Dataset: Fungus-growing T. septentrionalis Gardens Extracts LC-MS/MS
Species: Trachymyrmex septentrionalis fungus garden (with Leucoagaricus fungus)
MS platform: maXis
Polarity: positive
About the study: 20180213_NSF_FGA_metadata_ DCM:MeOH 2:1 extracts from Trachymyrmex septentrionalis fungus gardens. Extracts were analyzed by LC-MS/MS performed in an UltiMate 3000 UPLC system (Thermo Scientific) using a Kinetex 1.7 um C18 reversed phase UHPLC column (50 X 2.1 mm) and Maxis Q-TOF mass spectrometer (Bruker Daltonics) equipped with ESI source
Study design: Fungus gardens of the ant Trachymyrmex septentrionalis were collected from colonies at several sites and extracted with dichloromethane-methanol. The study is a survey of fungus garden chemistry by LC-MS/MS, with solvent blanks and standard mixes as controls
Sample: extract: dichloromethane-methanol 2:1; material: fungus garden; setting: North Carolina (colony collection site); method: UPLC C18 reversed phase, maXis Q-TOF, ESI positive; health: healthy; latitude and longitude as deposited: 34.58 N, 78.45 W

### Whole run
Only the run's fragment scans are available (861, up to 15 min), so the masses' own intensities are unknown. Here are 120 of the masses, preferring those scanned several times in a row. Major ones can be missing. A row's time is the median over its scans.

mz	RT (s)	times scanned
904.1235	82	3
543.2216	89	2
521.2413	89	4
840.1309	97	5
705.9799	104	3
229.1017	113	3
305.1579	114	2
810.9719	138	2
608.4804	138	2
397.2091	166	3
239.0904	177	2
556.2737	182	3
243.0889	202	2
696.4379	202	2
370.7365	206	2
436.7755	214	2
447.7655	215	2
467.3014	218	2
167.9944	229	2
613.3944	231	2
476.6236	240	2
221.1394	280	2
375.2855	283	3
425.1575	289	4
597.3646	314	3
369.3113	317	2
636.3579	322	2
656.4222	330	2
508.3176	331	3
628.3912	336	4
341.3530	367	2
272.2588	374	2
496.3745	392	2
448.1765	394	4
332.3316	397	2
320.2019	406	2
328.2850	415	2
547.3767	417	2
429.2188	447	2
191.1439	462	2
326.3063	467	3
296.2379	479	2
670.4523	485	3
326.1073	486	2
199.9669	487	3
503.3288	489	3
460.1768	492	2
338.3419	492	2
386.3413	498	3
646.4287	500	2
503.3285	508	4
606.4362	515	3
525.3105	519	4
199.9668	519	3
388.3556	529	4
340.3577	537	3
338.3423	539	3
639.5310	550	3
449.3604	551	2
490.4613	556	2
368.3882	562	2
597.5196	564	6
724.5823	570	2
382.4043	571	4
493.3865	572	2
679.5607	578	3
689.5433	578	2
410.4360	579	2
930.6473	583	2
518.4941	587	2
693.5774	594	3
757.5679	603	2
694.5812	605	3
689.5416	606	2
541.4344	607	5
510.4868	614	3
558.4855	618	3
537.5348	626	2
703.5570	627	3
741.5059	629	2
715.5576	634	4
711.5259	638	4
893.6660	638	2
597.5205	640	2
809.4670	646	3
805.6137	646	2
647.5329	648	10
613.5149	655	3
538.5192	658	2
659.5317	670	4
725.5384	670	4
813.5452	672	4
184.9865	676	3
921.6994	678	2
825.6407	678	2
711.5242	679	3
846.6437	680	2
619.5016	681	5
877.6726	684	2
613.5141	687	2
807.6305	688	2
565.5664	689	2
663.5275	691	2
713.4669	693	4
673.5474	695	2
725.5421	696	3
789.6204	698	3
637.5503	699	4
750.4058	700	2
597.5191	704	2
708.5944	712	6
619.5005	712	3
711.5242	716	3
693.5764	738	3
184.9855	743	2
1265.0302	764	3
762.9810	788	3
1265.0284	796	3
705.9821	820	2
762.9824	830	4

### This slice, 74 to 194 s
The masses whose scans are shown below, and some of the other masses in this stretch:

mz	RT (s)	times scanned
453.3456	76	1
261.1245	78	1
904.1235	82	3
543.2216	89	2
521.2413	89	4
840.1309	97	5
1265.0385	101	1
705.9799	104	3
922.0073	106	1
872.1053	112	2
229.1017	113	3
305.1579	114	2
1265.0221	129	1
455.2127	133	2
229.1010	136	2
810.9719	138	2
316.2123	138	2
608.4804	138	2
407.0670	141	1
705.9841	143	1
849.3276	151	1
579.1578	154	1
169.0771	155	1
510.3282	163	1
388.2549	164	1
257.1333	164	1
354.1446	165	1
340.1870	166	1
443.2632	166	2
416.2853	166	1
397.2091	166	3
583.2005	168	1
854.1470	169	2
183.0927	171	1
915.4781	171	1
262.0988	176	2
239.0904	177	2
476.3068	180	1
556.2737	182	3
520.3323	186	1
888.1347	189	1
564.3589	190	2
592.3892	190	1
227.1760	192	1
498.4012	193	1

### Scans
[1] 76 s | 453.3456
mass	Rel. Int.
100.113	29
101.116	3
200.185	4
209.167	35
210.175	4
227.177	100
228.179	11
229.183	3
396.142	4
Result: Best ion formula, uncertain: C24H45N4O4+. A better scan would help confirm this. (p = 0.69).
Annotated peaks: m/z 227.177 C12H23N2O2+ | m/z 209.167 C12H21N2O+

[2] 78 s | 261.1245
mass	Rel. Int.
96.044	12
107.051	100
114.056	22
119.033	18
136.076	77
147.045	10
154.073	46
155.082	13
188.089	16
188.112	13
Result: Best ion formula, uncertain: C14H17N2O3+. (p = 0.85). Class: Carboxylic acids and derivatives. A better scan would help confirm this.
Annotated peaks: m/z 155.082 C7H11N2O2+ | m/z 154.073 C7H10N2O2+• | m/z 147.045 C9H7O2+ | m/z 136.076 C8H10NO+ | m/z 114.056 C5H8NO2+ | m/z 96.044 C5H6NO+

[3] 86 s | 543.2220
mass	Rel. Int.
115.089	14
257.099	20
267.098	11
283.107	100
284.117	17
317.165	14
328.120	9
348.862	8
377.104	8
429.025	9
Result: Ion formula C28H32N4NaO6+; adduct and structure open. Another ion of the same compound would help confirm this. (p = 0.97).
Annotated peaks: m/z 377.104 C22H17O6+ | m/z 257.099 C10H18NaO6+

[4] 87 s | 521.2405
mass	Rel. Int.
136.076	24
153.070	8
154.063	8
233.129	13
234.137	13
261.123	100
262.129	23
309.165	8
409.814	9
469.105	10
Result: Ion formula C28H33N4O6+; adduct and structure open. A better scan would help confirm this. (p = 0.97).
Annotated peaks: m/z 309.165 C24H21+ | m/z 261.123 C14H17N2O3+ | m/z 234.137 C13H18N2O2+• | m/z 233.129 C13H17N2O2+ | m/z 153.070 C12H9+ | m/z 136.076 C8H10NO+

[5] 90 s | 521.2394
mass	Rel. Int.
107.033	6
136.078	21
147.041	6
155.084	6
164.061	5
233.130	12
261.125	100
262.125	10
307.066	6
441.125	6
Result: Ion formula C28H33N4O6+; adduct and structure open. (p = 1.00). Class: Carboxylic acids and derivatives.
Annotated peaks: m/z 307.066 C12H11N4O6+ | m/z 261.125 C14H17N2O3+ | m/z 233.130 C13H17N2O2+ | m/z 147.041 C4H7N2O4+ | m/z 107.033 C3H7O4+

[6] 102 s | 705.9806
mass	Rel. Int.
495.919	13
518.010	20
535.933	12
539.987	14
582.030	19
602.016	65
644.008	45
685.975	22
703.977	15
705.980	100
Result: Precursor loses HF to 685.975. Formula: undetermined. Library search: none.

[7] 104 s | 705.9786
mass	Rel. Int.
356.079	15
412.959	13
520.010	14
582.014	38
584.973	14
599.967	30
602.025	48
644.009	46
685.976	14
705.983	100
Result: Precursor loses HF to 685.976. Formula: undetermined. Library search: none.

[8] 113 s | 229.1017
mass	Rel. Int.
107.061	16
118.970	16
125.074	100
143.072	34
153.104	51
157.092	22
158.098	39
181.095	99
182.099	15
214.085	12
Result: Ion formula C10H17N2O2S+; adduct and structure open. A better scan would help confirm this.

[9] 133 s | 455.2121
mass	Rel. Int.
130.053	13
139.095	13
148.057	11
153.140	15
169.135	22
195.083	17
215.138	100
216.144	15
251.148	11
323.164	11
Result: Likely formula C20H30N4O8 ([M+H]+, ion C20H31N4O8+). A better scan would help confirm this. (p = 0.71).
Chance of each structure for C20H30N4O8 [M+H]+: CC(C)C(NC(=O)C1CCCN1C(=O)C(CCC(=O)O)NC(=O)C1CCC(=O)N1)C(=O)O (in silico) (0.14) | something else (0.86)
Annotated peaks: m/z 323.164 C19H21N3O2+• | m/z 251.148 C11H23O6+ | m/z 215.138 C10H19N2O3+ | m/z 153.140 C9H17N2+ | m/z 130.053 C8H6N2+•

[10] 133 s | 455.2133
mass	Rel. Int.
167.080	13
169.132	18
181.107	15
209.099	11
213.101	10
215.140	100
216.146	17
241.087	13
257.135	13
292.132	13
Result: Likely formula C20H30N4O8 ([M+H]+, ion C20H31N4O8+). A better scan would help confirm this. (p = 0.82).
Chance of each structure for C20H30N4O8 [M+H]+: CC(C)C(NC(=O)C1CCCN1C(=O)C(CCC(=O)O)NC(=O)C1CCC(=O)N1)C(=O)O (in silico) (0.18) | something else (0.82)
Annotated peaks: m/z 257.135 C8H21N2O7+ | m/z 241.087 C15H13O3+ | m/z 215.140 C10H19N2O3+ | m/z 213.101 C13H13N2O+

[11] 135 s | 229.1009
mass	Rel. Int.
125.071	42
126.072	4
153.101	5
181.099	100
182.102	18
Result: Best ion formula, uncertain: C10H17N2O2S+. The call may need more than this one scan.

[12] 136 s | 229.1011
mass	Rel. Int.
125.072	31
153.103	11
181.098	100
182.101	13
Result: Tentatively cyclo(methionylpropyl), CSCCC1NC(=O)C2CCCN2C1=O or a related isomer (C10H16N2O2S, [M+H]+). (p = 0.60).
Annotated peaks: m/z 181.098 C9H13N2O2+ (loss of CH4S) | m/z 153.103 C8H13N2O+ (loss of C2H4OS) | m/z 125.072 C6H9N2O+

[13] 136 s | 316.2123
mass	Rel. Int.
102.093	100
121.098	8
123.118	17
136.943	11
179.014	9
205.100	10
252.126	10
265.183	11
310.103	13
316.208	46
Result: Likely formula C16H29NO5 ([M+H]+, ion C16H30NO5+). A better scan would help confirm this. (p = 0.81).
Chance of each structure for C16H29NO5 [M+H]+: COC(=O)CCC(=O)OCCN1C(C)(C)CC(O)CC1(C)C (0.09) | CC1(C)CC(OC(=O)CCCC(=O)O)CC(C)(C)N1CCO (in silico) (0.03) | something else (0.88)
Annotated peaks: m/z 123.118 C9H15+ | m/z 102.093 C5H12NO+

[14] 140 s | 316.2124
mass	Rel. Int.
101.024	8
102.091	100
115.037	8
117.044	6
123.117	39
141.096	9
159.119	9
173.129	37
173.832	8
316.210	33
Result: Best ion formula, uncertain: C16H30NO5+. A better scan would help confirm this. (p = 0.90).
Annotated peaks: m/z 316.210 C16H30NO5+ (precursor) | m/z 123.117 C9H15+ | m/z 102.091 C5H12NO+ | m/z 101.024 C4H5O3+

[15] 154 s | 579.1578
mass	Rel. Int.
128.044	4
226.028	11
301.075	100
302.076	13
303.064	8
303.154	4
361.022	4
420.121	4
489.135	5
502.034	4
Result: Best ion formula, uncertain: C36H30NaO2P2+. A better scan would help confirm this.

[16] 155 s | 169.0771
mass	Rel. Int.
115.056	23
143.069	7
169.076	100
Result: Best ion formula, uncertain: C11H9N2+. A better scan would help confirm this.

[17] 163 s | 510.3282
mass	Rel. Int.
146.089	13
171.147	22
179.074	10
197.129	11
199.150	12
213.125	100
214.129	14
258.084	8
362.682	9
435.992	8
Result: Best ion formula, uncertain: C25H44N5O6+. (p = 0.61).
Annotated peaks: m/z 258.084 C8H12N5O5+ | m/z 213.125 C10H17N2O3+ | m/z 199.150 C15H19+ | m/z 197.129 C10H17N2O2+ | m/z 179.074 C13H9N+•

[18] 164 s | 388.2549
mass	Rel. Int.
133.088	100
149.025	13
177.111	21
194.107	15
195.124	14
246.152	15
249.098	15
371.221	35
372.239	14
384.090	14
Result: Best ion formula, uncertain: C16H38NO9+. Some main peaks are unassigned, so the spectrum may be mixed.

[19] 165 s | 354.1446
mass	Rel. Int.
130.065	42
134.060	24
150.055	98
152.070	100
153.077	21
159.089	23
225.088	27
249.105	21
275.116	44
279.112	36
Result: Best ion formula, uncertain: C19H20N3O4+. (p = 0.54).
Annotated peaks: m/z 279.112 C17H15N2O2+ (loss of C2H5NO2) | m/z 275.116 C15H17NO4+• | m/z 225.088 C10H13N2O4+ | m/z 152.070 C8H10NO2+ | m/z 150.055 C8H8NO2+ | m/z 134.060 C8H8NO+ | m/z 130.065 C9H8N+

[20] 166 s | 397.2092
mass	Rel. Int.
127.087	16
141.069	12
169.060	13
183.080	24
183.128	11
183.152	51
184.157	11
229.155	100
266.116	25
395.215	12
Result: Likely formula C18H28N4O6 ([M+H]+, ion C18H29N4O6+). (p = 0.92).
Chance of each structure for C18H28N4O6 [M+H]+: CCC(C)C(NC(=O)C1CCCN1C(=O)CNC(=O)C1CCC(=O)N1)C(=O)O (in silico) (0.12) | CC(C)CC(NC(=O)C1CCCN1C(=O)CNC(=O)C1CCC(=O)N1)C(=O)O (in silico) (0.06) | something else (0.82)
Annotated peaks: m/z 229.155 C11H21N2O3+ | m/z 183.080 C13H11O+ | m/z 169.060 C7H9N2O3+ | m/z 127.087 C6H11N2O+

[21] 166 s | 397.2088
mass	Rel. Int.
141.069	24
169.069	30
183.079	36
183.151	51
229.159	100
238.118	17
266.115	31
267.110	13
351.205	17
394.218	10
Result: Likely formula C18H28N4O6 ([M+H]+, ion C18H29N4O6+). (p = 0.90). Class: Polypeptides. A better scan would help confirm this.
Chance of each structure for C18H28N4O6 [M+H]+: CCC(C)C(NC(=O)C1CCCN1C(=O)CNC(=O)C1CCC(=O)N1)C(=O)O (in silico) (0.11) | CC(C)CC(NC(=O)C1CCCN1C(=O)CNC(=O)C1CCC(=O)N1)C(=O)O (in silico) (0.06) | something else (0.83)
Annotated peaks: m/z 351.205 C17H27N4O4+ (loss of CH2O2) | m/z 267.110 C11H15N4O4+ | m/z 238.118 C11H16N3O3+ | m/z 229.159 C16H21O+ | m/z 141.069 C11H9+

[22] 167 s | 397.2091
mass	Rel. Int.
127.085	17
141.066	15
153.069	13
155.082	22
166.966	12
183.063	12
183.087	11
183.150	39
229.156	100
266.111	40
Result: Likely formula C18H28N4O6 ([M+H]+, ion C18H29N4O6+). A better scan would help confirm this. (p = 0.89).
Chance of each structure for C18H28N4O6 [M+H]+: CCC(C)C(NC(=O)C1CCCN1C(=O)CNC(=O)C1CCC(=O)N1)C(=O)O (in silico) (0.11) | CC(C)CC(NC(=O)C1CCCN1C(=O)CNC(=O)C1CCC(=O)N1)C(=O)O (in silico) (0.06) | something else (0.83)
Annotated peaks: m/z 229.156 C11H21N2O3+ | m/z 183.150 C10H19N2O+ | m/z 183.063 C7H9N3O3+• | m/z 155.082 C7H11N2O2+ | m/z 153.069 C12H9+ | m/z 141.066 C6H9N2O2+

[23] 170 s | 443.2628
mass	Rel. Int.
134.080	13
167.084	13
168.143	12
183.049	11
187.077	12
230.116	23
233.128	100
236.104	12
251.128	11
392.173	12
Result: Fragments with one fitting formula: 134.080 C5H12NO3+. Formula: undetermined. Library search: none.

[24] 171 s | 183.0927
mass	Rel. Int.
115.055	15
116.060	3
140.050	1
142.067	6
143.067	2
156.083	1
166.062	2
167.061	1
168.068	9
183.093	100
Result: Ion formula C12H11N2+; adduct and structure open. (p = 1.00). Class: Harmala alkaloids.
Annotated peaks: m/z 183.093 C12H11N2+ (precursor) | m/z 168.068 C11H8N2+• | m/z 167.061 C11H7N2+ (loss of CH4) | m/z 140.050 C10H6N+ (loss of C2H5N) | m/z 115.055 C9H7+ (loss of C3H4N2)

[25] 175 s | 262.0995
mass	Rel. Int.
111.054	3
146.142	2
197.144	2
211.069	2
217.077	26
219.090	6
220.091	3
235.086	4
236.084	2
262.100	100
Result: Best ion formula, uncertain: C16H12N3O+. A better scan would help confirm this. (p = 0.73).
Annotated peaks: m/z 262.100 C16H12N3O+ (precursor) | m/z 236.084 C14H10N3O+ (loss of C2H2) | m/z 235.086 C15H11N2O+ (loss of HCN) | m/z 219.090 C15H11N2+ (loss of HNCO) | m/z 217.077 C15H9N2+ (loss of CH3NO)

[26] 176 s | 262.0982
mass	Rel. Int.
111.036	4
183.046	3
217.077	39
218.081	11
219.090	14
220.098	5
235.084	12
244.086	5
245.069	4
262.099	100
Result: Likely formula C16H11N3O ([M+H]+, ion C16H12N3O+). A better scan would help confirm this. (p = 0.75).
Annotated peaks: m/z 262.099 C16H12N3O+ (precursor) | m/z 244.086 C16H10N3+ (loss of H2O) | m/z 219.090 C15H11N2+ (loss of HNCO) | m/z 217.077 C15H9N2+ (loss of CH3NO)

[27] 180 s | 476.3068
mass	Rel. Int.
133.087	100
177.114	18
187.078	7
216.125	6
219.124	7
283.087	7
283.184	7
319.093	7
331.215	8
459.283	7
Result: [M+NH4]+ of C20H42O11; best candidate, uncertain: decaethylene glycol, OCCOCCOCCOCCOCCOCCOCCOCCOCCOCCO. (p = 0.52).
Chance of each structure for C20H42O11 [M+NH4]+: decaethylene glycol, OCCOCCOCCOCCOCCOCCOCCOCCOCCOCCO (0.52) | something else (0.48)
Annotated peaks: m/z 459.283 C20H43O11+ (loss of NH3) | m/z 219.124 C10H19O5+ | m/z 177.114 C11H15NO+• | m/z 133.087 C6H13O3+

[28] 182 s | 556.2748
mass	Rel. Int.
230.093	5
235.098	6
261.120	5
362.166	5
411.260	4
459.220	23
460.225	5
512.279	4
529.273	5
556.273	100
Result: Best ion formula, uncertain: C26H39N5NaO7+. Another ion of the same compound would help confirm this. (p = 0.71).
Annotated peaks: m/z 556.273 C26H39N5NaO7+ (precursor) | m/z 459.220 C21H32N4NaO6+ (loss of C5H7NO)

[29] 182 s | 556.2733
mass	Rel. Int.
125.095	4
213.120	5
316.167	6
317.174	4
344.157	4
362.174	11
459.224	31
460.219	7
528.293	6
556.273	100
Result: Likely formula C26H39N5O7 ([M+Na]+, ion C26H39N5NaO7+). Another ion of the same compound would help confirm this. (p = 0.72)

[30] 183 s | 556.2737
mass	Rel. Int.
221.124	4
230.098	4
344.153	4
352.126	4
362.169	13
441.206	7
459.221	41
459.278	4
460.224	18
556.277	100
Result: Best ion formula, uncertain: C26H39N5NaO7+. Another ion of the same compound would help confirm this. (p = 0.72).
Annotated peaks: m/z 556.277 C26H39N5NaO7+ (precursor) | m/z 441.206 C24H29N2O6+ | m/z 344.153 C11H23N5NaO6+ | m/z 221.124 C7H17N4O4+

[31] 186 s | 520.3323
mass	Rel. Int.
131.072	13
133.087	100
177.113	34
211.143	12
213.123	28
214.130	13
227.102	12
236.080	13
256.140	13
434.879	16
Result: Likely undecaethylene glycol, OCCOCCOCCOCCOCCOCCOCCOCCOCCOCCOCCO (C22H46O12, [M+NH4]+). (p = 0.83).
Chance of each structure for C22H46O12 [M+NH4]+: undecaethylene glycol, OCCOCCOCCOCCOCCOCCOCCOCCOCCOCCOCCO (0.83) | something else (0.17)
Annotated peaks: m/z 256.140 C9H22NO7+ | m/z 177.113 C8H17O4+ (*CCOCCOCCOCCO) | m/z 133.087 C6H13O3+ (*CCOCCOCCO)

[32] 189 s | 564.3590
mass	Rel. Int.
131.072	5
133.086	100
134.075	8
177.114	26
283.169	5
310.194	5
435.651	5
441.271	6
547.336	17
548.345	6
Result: Ion formula C24H54NO13+; adduct and structure open. (p = 0.97). Class: Organooxygen compounds.
Annotated peaks: m/z 547.336 C24H51O13+ (loss of NH3) | m/z 283.169 C19H23O2+ | m/z 177.114 C11H15NO+• | m/z 133.086 C6H13O3+

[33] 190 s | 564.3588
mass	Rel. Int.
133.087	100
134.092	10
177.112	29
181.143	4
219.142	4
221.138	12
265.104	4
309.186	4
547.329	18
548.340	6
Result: Likely dodecaethylene glycol, OCCOCCOCCOCCOCCOCCOCCOCCOCCOCCOCCOCCO (C24H50O13, [M+NH4]+). (p = 0.77). Class: Organooxygen compounds.
Chance of each structure for C24H50O13 [M+NH4]+: dodecaethylene glycol, OCCOCCOCCOCCOCCOCCOCCOCCOCCOCCOCCOCCO (0.77) | something else (0.23)
Annotated peaks: m/z 547.329 C24H51O13+ (loss of NH3) | m/z 221.138 C10H21O5+ (*CCOCCOCCOCCOCCO) | m/z 177.112 C8H17O4+ (*CCOCCOCCOCCO) | m/z 133.087 C6H13O3+ (*CCOCCOCCO)

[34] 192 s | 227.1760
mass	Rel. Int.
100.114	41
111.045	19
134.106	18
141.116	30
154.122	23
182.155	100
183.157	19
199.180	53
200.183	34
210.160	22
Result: Best ion formula, uncertain: C12H23N2O2+. (p = 0.60).
Annotated peaks: m/z 199.180 C11H23N2O+ (loss of CO) | m/z 182.155 C11H20NO+ (loss of CH3NO) | m/z 154.122 C9H16NO+ (loss of C3H7NO)

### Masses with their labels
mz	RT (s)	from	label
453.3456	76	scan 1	tentatively C24H45N4O4+
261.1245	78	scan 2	tentatively C14H17N2O3+
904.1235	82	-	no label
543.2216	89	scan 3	probably C28H32N4NaO6+
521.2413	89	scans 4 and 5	probably C28H33N4O6+
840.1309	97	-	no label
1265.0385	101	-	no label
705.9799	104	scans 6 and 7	no label
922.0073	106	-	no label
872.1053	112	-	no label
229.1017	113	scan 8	probably C10H17N2O2S+
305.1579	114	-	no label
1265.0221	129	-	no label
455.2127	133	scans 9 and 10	probably C20H30N4O8 [M+H]+
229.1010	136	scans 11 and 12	tentatively cyclo(methionylpropyl) or an isomer, C10H16N2O2S [M+H]+
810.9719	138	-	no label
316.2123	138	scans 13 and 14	probably C16H29NO5 [M+H]+
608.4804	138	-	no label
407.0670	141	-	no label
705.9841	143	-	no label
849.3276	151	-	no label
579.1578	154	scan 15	tentatively C36H30NaO2P2+
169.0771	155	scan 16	tentatively C11H9N2+
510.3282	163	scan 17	tentatively C25H44N5O6+
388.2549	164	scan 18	tentatively C16H38NO9+ (the spectrum may be mixed)
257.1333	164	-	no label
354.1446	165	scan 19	tentatively C19H20N3O4+
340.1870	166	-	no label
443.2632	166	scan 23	no label
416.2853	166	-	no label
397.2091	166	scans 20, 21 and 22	probably C18H28N4O6 [M+H]+
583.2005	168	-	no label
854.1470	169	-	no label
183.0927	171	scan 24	C12H11N2+
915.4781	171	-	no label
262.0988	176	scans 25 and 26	probably C16H11N3O [M+H]+
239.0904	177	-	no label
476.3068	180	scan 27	tentatively decaethylene glycol, C20H42O11 [M+NH4]+, usually a lab contaminant
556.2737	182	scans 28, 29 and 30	probably C26H39N5O7 [M+Na]+
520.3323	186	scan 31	likely undecaethylene glycol, C22H46O12 [M+NH4]+, usually a lab contaminant
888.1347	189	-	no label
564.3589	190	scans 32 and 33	likely dodecaethylene glycol, C24H50O13 [M+NH4]+, usually a lab contaminant
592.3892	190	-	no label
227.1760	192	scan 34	tentatively C12H23N2O2+
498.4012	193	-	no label